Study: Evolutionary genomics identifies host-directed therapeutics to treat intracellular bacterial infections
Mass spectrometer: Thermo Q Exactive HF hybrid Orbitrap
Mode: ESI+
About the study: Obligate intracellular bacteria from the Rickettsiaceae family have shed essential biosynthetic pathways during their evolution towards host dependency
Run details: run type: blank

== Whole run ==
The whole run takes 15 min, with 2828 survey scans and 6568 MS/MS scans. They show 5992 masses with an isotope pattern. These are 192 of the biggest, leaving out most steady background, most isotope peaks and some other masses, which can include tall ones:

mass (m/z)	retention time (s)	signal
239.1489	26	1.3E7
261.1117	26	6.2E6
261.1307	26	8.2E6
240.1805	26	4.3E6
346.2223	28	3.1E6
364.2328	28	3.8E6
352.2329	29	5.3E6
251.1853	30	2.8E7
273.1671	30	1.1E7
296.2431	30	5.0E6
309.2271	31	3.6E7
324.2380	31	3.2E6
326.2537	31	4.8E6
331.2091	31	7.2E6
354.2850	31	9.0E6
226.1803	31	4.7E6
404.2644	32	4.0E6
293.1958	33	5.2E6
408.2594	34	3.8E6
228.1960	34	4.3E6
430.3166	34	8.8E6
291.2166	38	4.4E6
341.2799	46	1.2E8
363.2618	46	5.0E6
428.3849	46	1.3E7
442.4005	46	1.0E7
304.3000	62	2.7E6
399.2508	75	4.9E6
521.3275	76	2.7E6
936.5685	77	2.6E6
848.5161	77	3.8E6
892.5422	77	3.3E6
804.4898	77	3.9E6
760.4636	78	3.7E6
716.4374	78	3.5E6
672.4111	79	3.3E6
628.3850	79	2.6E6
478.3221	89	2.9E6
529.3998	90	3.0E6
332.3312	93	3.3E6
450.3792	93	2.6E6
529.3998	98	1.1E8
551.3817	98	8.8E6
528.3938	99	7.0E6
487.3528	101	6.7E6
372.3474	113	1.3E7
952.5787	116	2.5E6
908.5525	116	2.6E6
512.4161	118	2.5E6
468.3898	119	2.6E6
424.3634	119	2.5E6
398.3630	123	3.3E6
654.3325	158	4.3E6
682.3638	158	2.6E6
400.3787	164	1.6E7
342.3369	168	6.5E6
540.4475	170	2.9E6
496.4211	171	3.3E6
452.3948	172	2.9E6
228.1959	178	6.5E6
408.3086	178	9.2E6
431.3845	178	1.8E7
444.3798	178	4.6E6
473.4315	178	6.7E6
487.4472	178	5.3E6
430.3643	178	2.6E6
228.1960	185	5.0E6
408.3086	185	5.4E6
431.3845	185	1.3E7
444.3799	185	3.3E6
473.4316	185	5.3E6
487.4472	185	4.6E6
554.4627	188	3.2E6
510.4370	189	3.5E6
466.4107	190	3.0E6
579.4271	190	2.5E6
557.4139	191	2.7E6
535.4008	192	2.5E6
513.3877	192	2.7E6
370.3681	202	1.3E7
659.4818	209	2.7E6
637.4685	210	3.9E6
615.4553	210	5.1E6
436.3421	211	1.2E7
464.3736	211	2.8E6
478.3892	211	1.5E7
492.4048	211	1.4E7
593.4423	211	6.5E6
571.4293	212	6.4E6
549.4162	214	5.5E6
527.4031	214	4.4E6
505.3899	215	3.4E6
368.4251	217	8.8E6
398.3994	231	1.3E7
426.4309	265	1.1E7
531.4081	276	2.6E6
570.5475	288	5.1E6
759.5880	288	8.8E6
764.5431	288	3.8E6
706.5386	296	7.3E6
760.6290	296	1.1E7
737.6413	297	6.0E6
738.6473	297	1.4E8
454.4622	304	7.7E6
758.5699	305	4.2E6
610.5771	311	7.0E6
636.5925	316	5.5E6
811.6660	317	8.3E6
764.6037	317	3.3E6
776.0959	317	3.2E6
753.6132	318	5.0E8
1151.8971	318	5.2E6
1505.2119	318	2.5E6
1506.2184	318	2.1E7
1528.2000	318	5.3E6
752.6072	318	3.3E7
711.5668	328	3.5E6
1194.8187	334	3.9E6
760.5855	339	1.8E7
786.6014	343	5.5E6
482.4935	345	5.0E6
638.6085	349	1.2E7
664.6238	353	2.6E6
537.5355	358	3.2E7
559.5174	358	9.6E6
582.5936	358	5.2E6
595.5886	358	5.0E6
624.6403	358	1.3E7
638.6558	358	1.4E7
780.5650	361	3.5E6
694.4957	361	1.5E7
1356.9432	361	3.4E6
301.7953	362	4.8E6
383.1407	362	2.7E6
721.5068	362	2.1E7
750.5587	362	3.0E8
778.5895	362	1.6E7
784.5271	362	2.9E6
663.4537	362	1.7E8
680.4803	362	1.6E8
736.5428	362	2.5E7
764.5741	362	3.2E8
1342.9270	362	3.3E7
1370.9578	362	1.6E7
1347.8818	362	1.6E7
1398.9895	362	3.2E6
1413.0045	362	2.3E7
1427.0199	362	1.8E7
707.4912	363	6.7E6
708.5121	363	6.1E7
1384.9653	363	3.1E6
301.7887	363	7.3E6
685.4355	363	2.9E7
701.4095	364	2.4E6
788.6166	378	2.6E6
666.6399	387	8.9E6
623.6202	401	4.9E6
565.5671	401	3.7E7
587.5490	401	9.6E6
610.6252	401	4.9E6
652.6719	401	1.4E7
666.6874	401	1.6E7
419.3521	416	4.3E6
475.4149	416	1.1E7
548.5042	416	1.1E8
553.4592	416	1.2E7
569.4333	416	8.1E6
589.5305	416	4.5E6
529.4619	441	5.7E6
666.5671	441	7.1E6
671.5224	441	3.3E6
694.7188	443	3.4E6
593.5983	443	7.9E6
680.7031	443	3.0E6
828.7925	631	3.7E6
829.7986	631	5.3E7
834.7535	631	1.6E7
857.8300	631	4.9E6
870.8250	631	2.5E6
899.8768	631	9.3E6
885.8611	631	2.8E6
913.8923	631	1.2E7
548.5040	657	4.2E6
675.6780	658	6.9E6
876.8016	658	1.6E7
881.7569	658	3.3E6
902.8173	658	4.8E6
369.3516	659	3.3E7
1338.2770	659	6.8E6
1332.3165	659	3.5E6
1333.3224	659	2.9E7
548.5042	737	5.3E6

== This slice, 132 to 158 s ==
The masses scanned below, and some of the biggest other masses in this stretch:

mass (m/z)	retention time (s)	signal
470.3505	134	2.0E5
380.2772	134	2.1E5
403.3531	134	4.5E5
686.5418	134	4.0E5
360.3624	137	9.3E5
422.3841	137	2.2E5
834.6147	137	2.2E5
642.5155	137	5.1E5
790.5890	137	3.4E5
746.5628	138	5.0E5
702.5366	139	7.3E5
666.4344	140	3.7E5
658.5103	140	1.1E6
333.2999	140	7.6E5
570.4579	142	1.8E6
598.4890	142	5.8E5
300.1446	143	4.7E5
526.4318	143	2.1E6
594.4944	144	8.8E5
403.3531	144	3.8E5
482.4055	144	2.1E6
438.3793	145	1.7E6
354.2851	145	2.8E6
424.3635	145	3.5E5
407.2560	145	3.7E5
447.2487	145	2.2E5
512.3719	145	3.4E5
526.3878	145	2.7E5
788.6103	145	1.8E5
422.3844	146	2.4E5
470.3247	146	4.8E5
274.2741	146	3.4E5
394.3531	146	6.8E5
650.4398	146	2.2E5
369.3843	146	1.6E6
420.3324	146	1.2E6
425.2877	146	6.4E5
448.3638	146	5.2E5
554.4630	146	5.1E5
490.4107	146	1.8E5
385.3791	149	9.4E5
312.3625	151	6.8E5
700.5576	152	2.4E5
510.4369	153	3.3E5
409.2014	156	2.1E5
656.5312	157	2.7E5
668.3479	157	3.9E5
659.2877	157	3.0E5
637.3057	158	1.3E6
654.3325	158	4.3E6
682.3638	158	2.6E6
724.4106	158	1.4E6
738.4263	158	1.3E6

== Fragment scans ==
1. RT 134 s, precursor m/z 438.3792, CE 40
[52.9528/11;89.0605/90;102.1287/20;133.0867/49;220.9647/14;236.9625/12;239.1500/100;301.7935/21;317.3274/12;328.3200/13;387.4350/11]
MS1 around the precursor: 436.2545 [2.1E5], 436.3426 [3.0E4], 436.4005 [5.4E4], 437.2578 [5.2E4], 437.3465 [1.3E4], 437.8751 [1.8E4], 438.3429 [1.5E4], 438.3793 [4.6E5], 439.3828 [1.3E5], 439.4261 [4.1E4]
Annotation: Tentative composition C23H52NO6+. Class: Organooxygen compounds.
Peak formulas, by exact mass:
  m/z 239.1500 C10H23O6+

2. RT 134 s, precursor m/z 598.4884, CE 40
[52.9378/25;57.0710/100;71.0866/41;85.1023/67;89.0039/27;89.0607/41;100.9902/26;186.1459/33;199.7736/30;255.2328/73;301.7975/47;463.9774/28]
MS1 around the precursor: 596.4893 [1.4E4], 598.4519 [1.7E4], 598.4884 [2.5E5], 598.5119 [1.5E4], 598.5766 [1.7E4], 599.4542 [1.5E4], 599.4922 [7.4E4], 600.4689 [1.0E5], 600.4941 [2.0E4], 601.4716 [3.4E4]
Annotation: Ion C31H68NO9+, likely [M+NH4]+ of C31H64O9; structure open.
Peak formulas, by exact mass:
  m/z 57.0710 C4H9+
  m/z 71.0866 C5H11+
  m/z 85.1023 C6H13+
  m/z 255.2328 C16H31O2+
Candidates for C31H64O9 [M+NH4]+, with the chance of each:
  CCCCCCCCCCCCCCCOCCOCCOCCOCCOCCOCCOCCOCCO: 0.46
  other: 0.54

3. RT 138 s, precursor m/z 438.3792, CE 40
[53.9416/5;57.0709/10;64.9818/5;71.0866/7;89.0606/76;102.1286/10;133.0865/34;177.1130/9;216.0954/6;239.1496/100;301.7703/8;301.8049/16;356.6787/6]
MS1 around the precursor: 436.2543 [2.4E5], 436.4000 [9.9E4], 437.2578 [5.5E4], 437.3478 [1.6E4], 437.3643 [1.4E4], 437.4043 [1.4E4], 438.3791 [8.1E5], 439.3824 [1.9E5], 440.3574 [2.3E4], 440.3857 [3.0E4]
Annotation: Ion C23H52NO6+, likely [M+NH4]+ of C23H48O6; structure open. Class: Organooxygen compounds.
Peak formulas, by exact mass:
  m/z 57.0709 C4H9+
  m/z 71.0866 C5H11+
  m/z 239.1496 C10H23O6+
Candidates for C23H48O6 [M+NH4]+, with the chance of each:
  2-[2-[2-[2-(2-tridecoxyethoxy)ethoxy]ethoxy]ethoxy]ethanol, CCCCCCCCCCCCCOCCOCCOCCOCCOCCO: 0.13
  CCCCCCCCCCCC(C)OCCOCCOCCOCCOCCO (in silico): 0.08
  CCCCCCCC(CCCCC)OCCOCCOCCOCCOCCO: 0.03
  other: 0.76

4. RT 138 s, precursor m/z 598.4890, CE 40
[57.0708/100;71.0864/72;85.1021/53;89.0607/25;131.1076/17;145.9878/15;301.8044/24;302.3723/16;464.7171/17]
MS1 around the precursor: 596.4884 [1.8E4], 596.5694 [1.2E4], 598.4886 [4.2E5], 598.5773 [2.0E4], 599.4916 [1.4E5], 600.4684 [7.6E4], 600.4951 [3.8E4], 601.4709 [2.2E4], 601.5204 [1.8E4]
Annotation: Tentatively CCCCCCCCCCCCCCCOCCOCCOCCOCCOCCOCCOCCOCCO or a related isomer (C31H64O9, [M+NH4]+).
Peak formulas, by exact mass:
  m/z 57.0708 C4H9+
  m/z 71.0864 C5H11+
  m/z 85.1021 C6H13+
  m/z 131.1076 C7H15O2+

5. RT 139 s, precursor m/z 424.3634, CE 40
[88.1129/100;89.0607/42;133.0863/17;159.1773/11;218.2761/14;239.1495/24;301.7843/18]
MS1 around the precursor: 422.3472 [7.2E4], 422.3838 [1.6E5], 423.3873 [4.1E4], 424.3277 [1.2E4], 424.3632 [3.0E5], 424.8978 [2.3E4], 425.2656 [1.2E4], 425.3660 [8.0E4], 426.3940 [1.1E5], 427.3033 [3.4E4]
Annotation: Tentative composition C22H50NO6+. Class: Organooxygen compounds.
Peak formulas, by exact mass:
  m/z 239.1495 C10H23O6+

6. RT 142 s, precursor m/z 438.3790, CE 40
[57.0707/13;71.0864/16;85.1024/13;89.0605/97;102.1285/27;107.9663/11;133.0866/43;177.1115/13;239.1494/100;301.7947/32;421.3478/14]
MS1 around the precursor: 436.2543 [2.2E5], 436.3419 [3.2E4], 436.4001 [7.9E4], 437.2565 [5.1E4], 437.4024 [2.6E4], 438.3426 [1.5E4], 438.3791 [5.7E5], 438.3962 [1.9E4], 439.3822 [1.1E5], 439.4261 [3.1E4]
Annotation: Tentative composition C23H52NO6+. Class: Organooxygen compounds.
Peak formulas, by exact mass:
  m/z 57.0707 C4H9+
  m/z 71.0864 C5H11+
  m/z 85.1024 C6H13+

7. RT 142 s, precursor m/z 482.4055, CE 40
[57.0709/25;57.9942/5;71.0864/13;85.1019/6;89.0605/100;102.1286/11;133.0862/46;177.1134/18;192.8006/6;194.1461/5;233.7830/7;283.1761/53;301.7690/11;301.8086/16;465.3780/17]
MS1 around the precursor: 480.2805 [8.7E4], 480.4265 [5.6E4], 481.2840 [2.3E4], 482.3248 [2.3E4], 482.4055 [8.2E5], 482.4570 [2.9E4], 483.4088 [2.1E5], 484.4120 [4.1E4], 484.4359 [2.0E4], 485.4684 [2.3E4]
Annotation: Ion C25H56NO7+, likely [M+NH4]+ of C25H52O7; structure open. Class: Organooxygen compounds.
Peak formulas, by exact mass:
  m/z 57.0709 C4H9+
  m/z 71.0864 C5H11+
  m/z 85.1019 C6H13+
  m/z 283.1761 C12H27O7+
Candidates for C25H52O7 [M+NH4]+, with the chance of each:
  CCCCCCCCCCCCCOCCOCCOCCOCCOCCOCCO: 0.28
  CCCCCCCCCCCC(C)OCCOCCOCCOCCOCCOCCO (in silico): 0.06
  other: 0.66

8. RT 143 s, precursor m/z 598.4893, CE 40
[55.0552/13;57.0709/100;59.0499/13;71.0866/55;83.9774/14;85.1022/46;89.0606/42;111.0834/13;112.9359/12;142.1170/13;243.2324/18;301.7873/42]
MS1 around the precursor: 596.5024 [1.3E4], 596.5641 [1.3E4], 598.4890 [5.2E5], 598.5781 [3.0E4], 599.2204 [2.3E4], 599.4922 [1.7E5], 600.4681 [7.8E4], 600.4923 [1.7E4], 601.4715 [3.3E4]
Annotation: Ion C31H68NO9+, likely [M+NH4]+ of C31H64O9; structure open. Class: Organooxygen compounds.
Peak formulas, by exact mass:
  m/z 55.0552 C4H7+
  m/z 57.0709 C4H9+
  m/z 59.0499 C3H7O+
  m/z 71.0866 C5H11+
  m/z 85.1022 C6H13+
Candidates for C31H64O9 [M+NH4]+, with the chance of each:
  CCCCCCCCCCCCOCC(C)OCC(C)OCC(C)OCCOCCOCCOCCOCCO: 0.20
  CCCCCCCCCCCCCCCOCCOCCOCCOCCOCCOCCOCCOCCO: 0.12
  CCCCCCCCCCCCCOCC(C)OCC(C)OCCOCCOCCOCCOCCOCCO: 0.06
  other: 0.62

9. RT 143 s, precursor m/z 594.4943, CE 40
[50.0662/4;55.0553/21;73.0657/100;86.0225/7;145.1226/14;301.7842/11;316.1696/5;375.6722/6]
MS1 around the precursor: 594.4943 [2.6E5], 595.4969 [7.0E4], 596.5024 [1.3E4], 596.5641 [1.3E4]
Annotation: Tentative composition C32H68NO8+.
Peak formulas, by exact mass:
  m/z 55.0553 C4H7+
  m/z 73.0657 C4H9O+
  m/z 145.1226 C8H17O2+
Candidates for C32H64O8 [M+NH4]+, with the chance of each:
  1,6,11,16,21,26,31,36-octaoxacyclotetracontane, C1CCOCCCCOCCCCOCCCCOCCCCOCCCCOCCCCOCCCCOC1: 0.32
  other: 0.68

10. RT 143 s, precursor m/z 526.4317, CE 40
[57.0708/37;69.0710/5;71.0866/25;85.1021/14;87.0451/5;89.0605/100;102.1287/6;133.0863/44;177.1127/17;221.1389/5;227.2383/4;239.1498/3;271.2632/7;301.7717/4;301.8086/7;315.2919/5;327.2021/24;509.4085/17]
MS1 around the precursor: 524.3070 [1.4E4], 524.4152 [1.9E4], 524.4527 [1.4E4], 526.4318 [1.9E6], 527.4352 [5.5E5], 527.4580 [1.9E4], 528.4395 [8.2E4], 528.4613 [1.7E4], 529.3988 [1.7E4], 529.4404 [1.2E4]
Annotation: Tentatively CCCCCCCCCCCCCOCCOCCOCCOCCOCCOCCOCCO or a related isomer (C27H56O8, [M+NH4]+). Class: Organooxygen compounds.
Peak formulas, by exact mass:
  m/z 57.0708 C4H9+
  m/z 69.0710 C5H9+
  m/z 71.0866 C5H11+
  m/z 85.1021 C6H13+
  m/z 87.0451 C4H7O2+
  m/z 509.4085 C27H57O8+

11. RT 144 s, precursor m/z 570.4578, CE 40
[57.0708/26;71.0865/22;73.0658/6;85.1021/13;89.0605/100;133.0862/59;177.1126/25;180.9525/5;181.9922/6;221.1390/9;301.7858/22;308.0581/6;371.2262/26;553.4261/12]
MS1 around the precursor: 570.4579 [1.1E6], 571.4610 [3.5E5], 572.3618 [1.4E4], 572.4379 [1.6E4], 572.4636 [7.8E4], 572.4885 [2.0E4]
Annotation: Tentatively CCCCCCCCCCCCCOCCOCCOCCOCCOCCOCCOCCOCCO or a related isomer (C29H60O9, [M+NH4]+). Class: Organooxygen compounds.
Peak formulas, by exact mass:
  m/z 57.0708 C4H9+
  m/z 71.0865 C5H11+
  m/z 73.0658 C4H9O+
  m/z 85.1021 C6H13+
  m/z 89.0605 C4H9O2+
  m/z 133.0862 C6H13O3+
  m/z 177.1126 C8H17O4+
  m/z 221.1390 C10H21O5+
Candidates for C29H60O9 [M+NH4]+, with the chance of each:
  CCCCCCCCCCCCCOCCOCCOCCOCCOCCOCCOCCOCCO: 0.33
  CC(C)CCCCCCCCCCOCCOCCOCCOCCOCCOCCOCCOCCO: 0.05
  CCCCCCCCCCCC(C)OCCOCCOCCOCCOCCOCCOCCOCCO: 0.04
  other: 0.58

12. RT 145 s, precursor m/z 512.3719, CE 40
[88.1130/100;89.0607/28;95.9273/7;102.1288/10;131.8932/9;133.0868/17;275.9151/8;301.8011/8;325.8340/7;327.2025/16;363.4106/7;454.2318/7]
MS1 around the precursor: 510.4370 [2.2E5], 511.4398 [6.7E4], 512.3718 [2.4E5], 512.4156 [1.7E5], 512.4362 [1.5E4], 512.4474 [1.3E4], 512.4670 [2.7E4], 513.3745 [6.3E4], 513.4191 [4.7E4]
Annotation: Candidate ion formulas, none certain: C25H55NO7P+ 0.57. The first would be C25H54NO7P as [M+H]+. Under C25H55NO7P+: fragments: 102.1288 C6H16N+, 88.1130 C5H14N+.

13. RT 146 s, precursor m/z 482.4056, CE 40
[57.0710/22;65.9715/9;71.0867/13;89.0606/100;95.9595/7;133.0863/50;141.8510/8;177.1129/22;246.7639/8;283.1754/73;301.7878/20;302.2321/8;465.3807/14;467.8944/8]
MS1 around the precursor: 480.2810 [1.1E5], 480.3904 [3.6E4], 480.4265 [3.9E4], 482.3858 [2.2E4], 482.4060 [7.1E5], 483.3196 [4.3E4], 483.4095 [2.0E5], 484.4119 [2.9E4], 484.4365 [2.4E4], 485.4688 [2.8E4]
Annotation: Ion C25H56NO7+, likely [M+NH4]+ of C25H52O7; structure open. Class: Organooxygen compounds.
Peak formulas, by exact mass:
  m/z 57.0710 C4H9+
  m/z 71.0867 C5H11+
  m/z 465.3807 C25H53O7+
Candidates for C25H52O7 [M+NH4]+, with the chance of each:
  CCCCCCCCCCCCCOCCOCCOCCOCCOCCOCCO: 0.28
  CCCCCCCCCCCC(C)OCCOCCOCCOCCOCCOCCO (in silico): 0.06
  other: 0.66

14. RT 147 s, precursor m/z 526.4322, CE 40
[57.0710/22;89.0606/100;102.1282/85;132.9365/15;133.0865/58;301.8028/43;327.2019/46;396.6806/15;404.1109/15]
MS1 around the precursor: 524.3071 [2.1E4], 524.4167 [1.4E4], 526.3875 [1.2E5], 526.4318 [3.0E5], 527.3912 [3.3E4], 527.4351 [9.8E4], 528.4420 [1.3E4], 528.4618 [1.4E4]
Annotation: Ion formula C27H60NO8+; adduct and structure open. This scan alone may not settle the call.
Peak formulas, by exact mass:
  m/z 57.0710 C4H9+

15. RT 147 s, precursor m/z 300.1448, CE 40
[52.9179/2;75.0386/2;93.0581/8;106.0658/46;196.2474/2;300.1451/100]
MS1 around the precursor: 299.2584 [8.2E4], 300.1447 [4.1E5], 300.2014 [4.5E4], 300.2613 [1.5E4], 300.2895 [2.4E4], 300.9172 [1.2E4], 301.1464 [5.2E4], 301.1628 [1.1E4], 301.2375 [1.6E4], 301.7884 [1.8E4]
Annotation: Low-mass fragments fit 106.0658 C7H8N+. Candidate ion formulas, none certain: C14H22NO6+ 0.41.

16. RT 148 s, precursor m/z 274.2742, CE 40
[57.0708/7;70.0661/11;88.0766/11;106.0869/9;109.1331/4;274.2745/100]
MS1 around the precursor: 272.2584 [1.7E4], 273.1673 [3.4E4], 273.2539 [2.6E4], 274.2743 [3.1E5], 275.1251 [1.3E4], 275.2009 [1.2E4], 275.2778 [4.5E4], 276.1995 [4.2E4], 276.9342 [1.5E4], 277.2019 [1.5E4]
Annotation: Ion formula C16H36NO2+; adduct and structure open.
Peak formulas, by exact mass:
  m/z 57.0708 C4H9+
  m/z 70.0661 C4H8N+
  m/z 88.0766 C4H10NO+
  m/z 106.0869 C4H12NO2+
  m/z 274.2745 C16H36NO2+ (precursor)

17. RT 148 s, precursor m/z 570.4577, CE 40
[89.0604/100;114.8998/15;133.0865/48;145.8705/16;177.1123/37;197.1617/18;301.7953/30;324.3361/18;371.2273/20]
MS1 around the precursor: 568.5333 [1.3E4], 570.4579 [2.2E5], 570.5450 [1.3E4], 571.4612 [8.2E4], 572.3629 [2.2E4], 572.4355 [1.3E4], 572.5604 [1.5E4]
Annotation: Ion formula C29H64NO9+; adduct and structure open. This scan alone may not settle the call.

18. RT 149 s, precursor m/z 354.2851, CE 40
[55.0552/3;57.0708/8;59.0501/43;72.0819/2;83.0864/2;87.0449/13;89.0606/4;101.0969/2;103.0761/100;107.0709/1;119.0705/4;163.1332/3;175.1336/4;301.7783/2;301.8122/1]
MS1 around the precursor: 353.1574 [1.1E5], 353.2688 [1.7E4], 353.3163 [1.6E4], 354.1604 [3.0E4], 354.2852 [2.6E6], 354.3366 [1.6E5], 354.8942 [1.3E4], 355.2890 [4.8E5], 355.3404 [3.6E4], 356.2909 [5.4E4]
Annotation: Ion C17H40NO6+, likely [M+NH4]+ of C17H36O6; structure open. Class: Organooxygen compounds.
Peak formulas, by exact mass:
  m/z 57.0708 C4H9+
  m/z 59.0501 C3H7O+
  m/z 87.0449 C4H7O2+
  m/z 103.0761 C5H11O2+
  m/z 119.0705 C5H11O3+
  m/z 175.1336 C9H19O3+
Candidates for C17H36O6 [M+NH4]+, with the chance of each:
  CCCCOCCOCCOCOCCOCCOCCCC: 0.38
  other: 0.62

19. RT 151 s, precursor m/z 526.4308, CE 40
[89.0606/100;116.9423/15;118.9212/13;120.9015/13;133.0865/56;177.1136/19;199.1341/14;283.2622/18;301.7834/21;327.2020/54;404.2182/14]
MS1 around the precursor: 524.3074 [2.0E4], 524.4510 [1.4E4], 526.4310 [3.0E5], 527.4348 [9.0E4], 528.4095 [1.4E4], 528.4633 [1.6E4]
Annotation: Ion C27H60NO8+, likely [M+NH4]+ of C27H56O8; structure open. Class: Organooxygen compounds.
Peak formulas, by exact mass:
  m/z 199.1341 C11H19O3+
Candidates for C27H56O8 [M+NH4]+, with the chance of each:
  CCCCCCCCCCCCCOCCOCCOCCOCCOCCOCCOCCO: 0.19
  CCCCCCCCCCCC(C)OCCOCCOCCOCCOCCOCCOCCO (in silico): 0.10
  other: 0.71

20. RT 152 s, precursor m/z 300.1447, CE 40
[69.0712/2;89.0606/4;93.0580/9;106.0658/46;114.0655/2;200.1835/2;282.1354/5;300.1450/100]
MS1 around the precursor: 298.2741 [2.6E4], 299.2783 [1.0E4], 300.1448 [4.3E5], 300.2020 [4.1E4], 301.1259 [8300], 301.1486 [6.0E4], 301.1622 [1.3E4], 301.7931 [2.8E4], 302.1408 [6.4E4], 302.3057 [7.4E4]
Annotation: Best formula C14H21NO6 as [M+H]+; not identified further.
Peak formulas, by exact mass:
  m/z 69.0712 C5H9+
  m/z 89.0606 C4H9O2+
  m/z 93.0580 C6H7N+•
  m/z 106.0658 C7H8N+
  m/z 282.1354 C14H20NO5+
  m/z 300.1450 C14H22NO6+ (precursor)

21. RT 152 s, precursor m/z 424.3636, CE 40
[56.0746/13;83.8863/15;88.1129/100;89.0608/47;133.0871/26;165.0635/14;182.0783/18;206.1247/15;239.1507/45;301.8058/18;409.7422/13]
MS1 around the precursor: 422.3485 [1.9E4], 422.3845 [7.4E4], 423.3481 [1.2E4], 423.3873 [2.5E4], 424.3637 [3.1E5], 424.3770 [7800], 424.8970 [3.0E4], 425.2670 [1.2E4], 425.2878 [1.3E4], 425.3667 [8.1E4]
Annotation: Tentative composition C22H50NO6+. Class: Organooxygen compounds.
Peak formulas, by exact mass:
  m/z 239.1507 C10H23O6+

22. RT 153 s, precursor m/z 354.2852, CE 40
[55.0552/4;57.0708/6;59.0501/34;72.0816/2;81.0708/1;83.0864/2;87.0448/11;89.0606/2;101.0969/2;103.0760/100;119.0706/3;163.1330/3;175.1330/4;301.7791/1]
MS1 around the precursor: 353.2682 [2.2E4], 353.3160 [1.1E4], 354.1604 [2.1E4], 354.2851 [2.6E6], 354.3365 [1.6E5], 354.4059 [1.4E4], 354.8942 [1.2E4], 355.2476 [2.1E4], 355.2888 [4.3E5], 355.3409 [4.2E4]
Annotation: Ion C17H40NO6+, likely [M+NH4]+ of C17H36O6; structure open. Class: Organooxygen compounds.
Peak formulas, by exact mass:
  m/z 55.0552 C4H7+
  m/z 57.0708 C4H9+
  m/z 59.0501 C3H7O+
  m/z 87.0448 C4H7O2+
  m/z 103.0760 C5H11O2+
Candidates for C17H36O6 [M+NH4]+, with the chance of each:
  CCCCOCCOCCOCOCCOCCOCCCC: 0.38
  other: 0.62

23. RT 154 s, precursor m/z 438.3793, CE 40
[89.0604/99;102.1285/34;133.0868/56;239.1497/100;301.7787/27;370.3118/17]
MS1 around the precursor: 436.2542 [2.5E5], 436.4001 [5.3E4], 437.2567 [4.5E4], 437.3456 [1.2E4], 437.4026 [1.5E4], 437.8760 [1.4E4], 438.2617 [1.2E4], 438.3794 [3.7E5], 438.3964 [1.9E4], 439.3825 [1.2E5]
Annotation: Ion formula C23H52NO6+; adduct and structure open. Class: Organooxygen compounds.
Peak formulas, by exact mass:
  m/z 239.1497 C10H23O6+

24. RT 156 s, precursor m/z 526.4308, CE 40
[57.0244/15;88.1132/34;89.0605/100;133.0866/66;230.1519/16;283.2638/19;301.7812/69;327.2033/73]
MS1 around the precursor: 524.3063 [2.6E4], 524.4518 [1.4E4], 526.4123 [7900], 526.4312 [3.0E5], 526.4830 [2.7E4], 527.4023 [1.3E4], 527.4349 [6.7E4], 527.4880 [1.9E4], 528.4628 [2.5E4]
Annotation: Ion formula C27H60NO8+; adduct and structure open. Class: Organooxygen compounds.
Peak formulas, by exact mass:
  m/z 327.2033 C14H31O8+

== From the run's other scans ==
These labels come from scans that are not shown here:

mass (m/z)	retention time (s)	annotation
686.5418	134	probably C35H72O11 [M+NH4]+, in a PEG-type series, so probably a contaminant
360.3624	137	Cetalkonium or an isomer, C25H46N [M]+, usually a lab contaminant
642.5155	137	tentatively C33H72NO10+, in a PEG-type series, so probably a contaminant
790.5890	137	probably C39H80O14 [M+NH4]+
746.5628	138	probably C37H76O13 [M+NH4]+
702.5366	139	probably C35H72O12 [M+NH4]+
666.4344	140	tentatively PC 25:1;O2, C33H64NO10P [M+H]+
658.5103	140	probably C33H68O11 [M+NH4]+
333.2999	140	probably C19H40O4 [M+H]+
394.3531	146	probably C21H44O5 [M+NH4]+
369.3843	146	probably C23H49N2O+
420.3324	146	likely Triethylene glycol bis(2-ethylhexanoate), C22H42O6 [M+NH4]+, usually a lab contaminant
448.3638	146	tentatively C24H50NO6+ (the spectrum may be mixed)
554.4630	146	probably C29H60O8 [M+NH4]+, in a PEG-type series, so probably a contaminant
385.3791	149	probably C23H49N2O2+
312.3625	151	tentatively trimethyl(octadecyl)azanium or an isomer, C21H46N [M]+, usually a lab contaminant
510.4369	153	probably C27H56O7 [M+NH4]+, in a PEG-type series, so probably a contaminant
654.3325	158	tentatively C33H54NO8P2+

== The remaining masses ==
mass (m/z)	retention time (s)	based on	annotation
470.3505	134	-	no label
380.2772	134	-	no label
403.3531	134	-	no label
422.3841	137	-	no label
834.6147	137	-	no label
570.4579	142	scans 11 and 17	tentatively CCCCCCCCCCCCCOCCOCCOCCOCCOCCOCCOCCOCCO or an isomer, C29H60O9 [M+NH4]+, usually a lab contaminant
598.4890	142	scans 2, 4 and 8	tentatively CCCCCCCCCCCCCCCOCCOCCOCCOCCOCCOCCOCCOCCO or an isomer, C31H64O9 [M+NH4]+, usually a lab contaminant
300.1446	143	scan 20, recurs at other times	probably C14H21NO6 [M+H]+ (perhaps background, or a peak's tail)
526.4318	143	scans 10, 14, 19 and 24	tentatively CCCCCCCCCCCCCOCCOCCOCCOCCOCCOCCOCCO or an isomer, C27H56O8 [M+NH4]+, usually a lab contaminant
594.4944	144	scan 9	tentatively C32H68NO8+
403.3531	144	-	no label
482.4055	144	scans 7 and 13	probably C25H52O7 [M+NH4]+
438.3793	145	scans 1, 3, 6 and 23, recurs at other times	probably C23H48O6 [M+NH4]+ (perhaps background, or a peak's tail)
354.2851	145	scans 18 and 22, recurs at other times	probably C17H36O6 [M+NH4]+ (perhaps background, or a peak's tail)
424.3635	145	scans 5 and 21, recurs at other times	tentatively C22H50NO6+ (perhaps background, or a peak's tail)
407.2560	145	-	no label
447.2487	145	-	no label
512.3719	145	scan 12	no label
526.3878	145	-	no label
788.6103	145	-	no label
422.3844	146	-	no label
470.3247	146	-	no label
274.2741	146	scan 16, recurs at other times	C16H36NO2+ (perhaps background, or a peak's tail)
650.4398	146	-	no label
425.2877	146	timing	probably [M+Na]+ of the molecule that gives 420.3324 (likely Triethylene glycol bis(2-ethylhexanoate)), usually a lab contaminant
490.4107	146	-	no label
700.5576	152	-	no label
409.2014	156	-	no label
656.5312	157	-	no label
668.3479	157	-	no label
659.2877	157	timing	probably [M+Na]+ of the molecule that gives 654.3325 (tentatively C33H50O8P2)
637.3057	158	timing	probably [M+H]+ of the molecule that gives 654.3325 (tentatively C33H50O8P2)
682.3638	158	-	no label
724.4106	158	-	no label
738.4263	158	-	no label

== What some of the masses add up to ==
- At 146 s, 2 masses probably come from one molecule, likely Triethylene glycol bis(2-ethylhexanoate) (C22H42O6), usually a lab contaminant: 420.3324 [M+NH4]+ and 425.2877 [M+Na]+.
- At 158 s, 3 masses probably come from one molecule, C33H50O8P2: 654.3325 [M+NH4]+, 637.3057 [M+H]+ and 659.2877 [M+Na]+.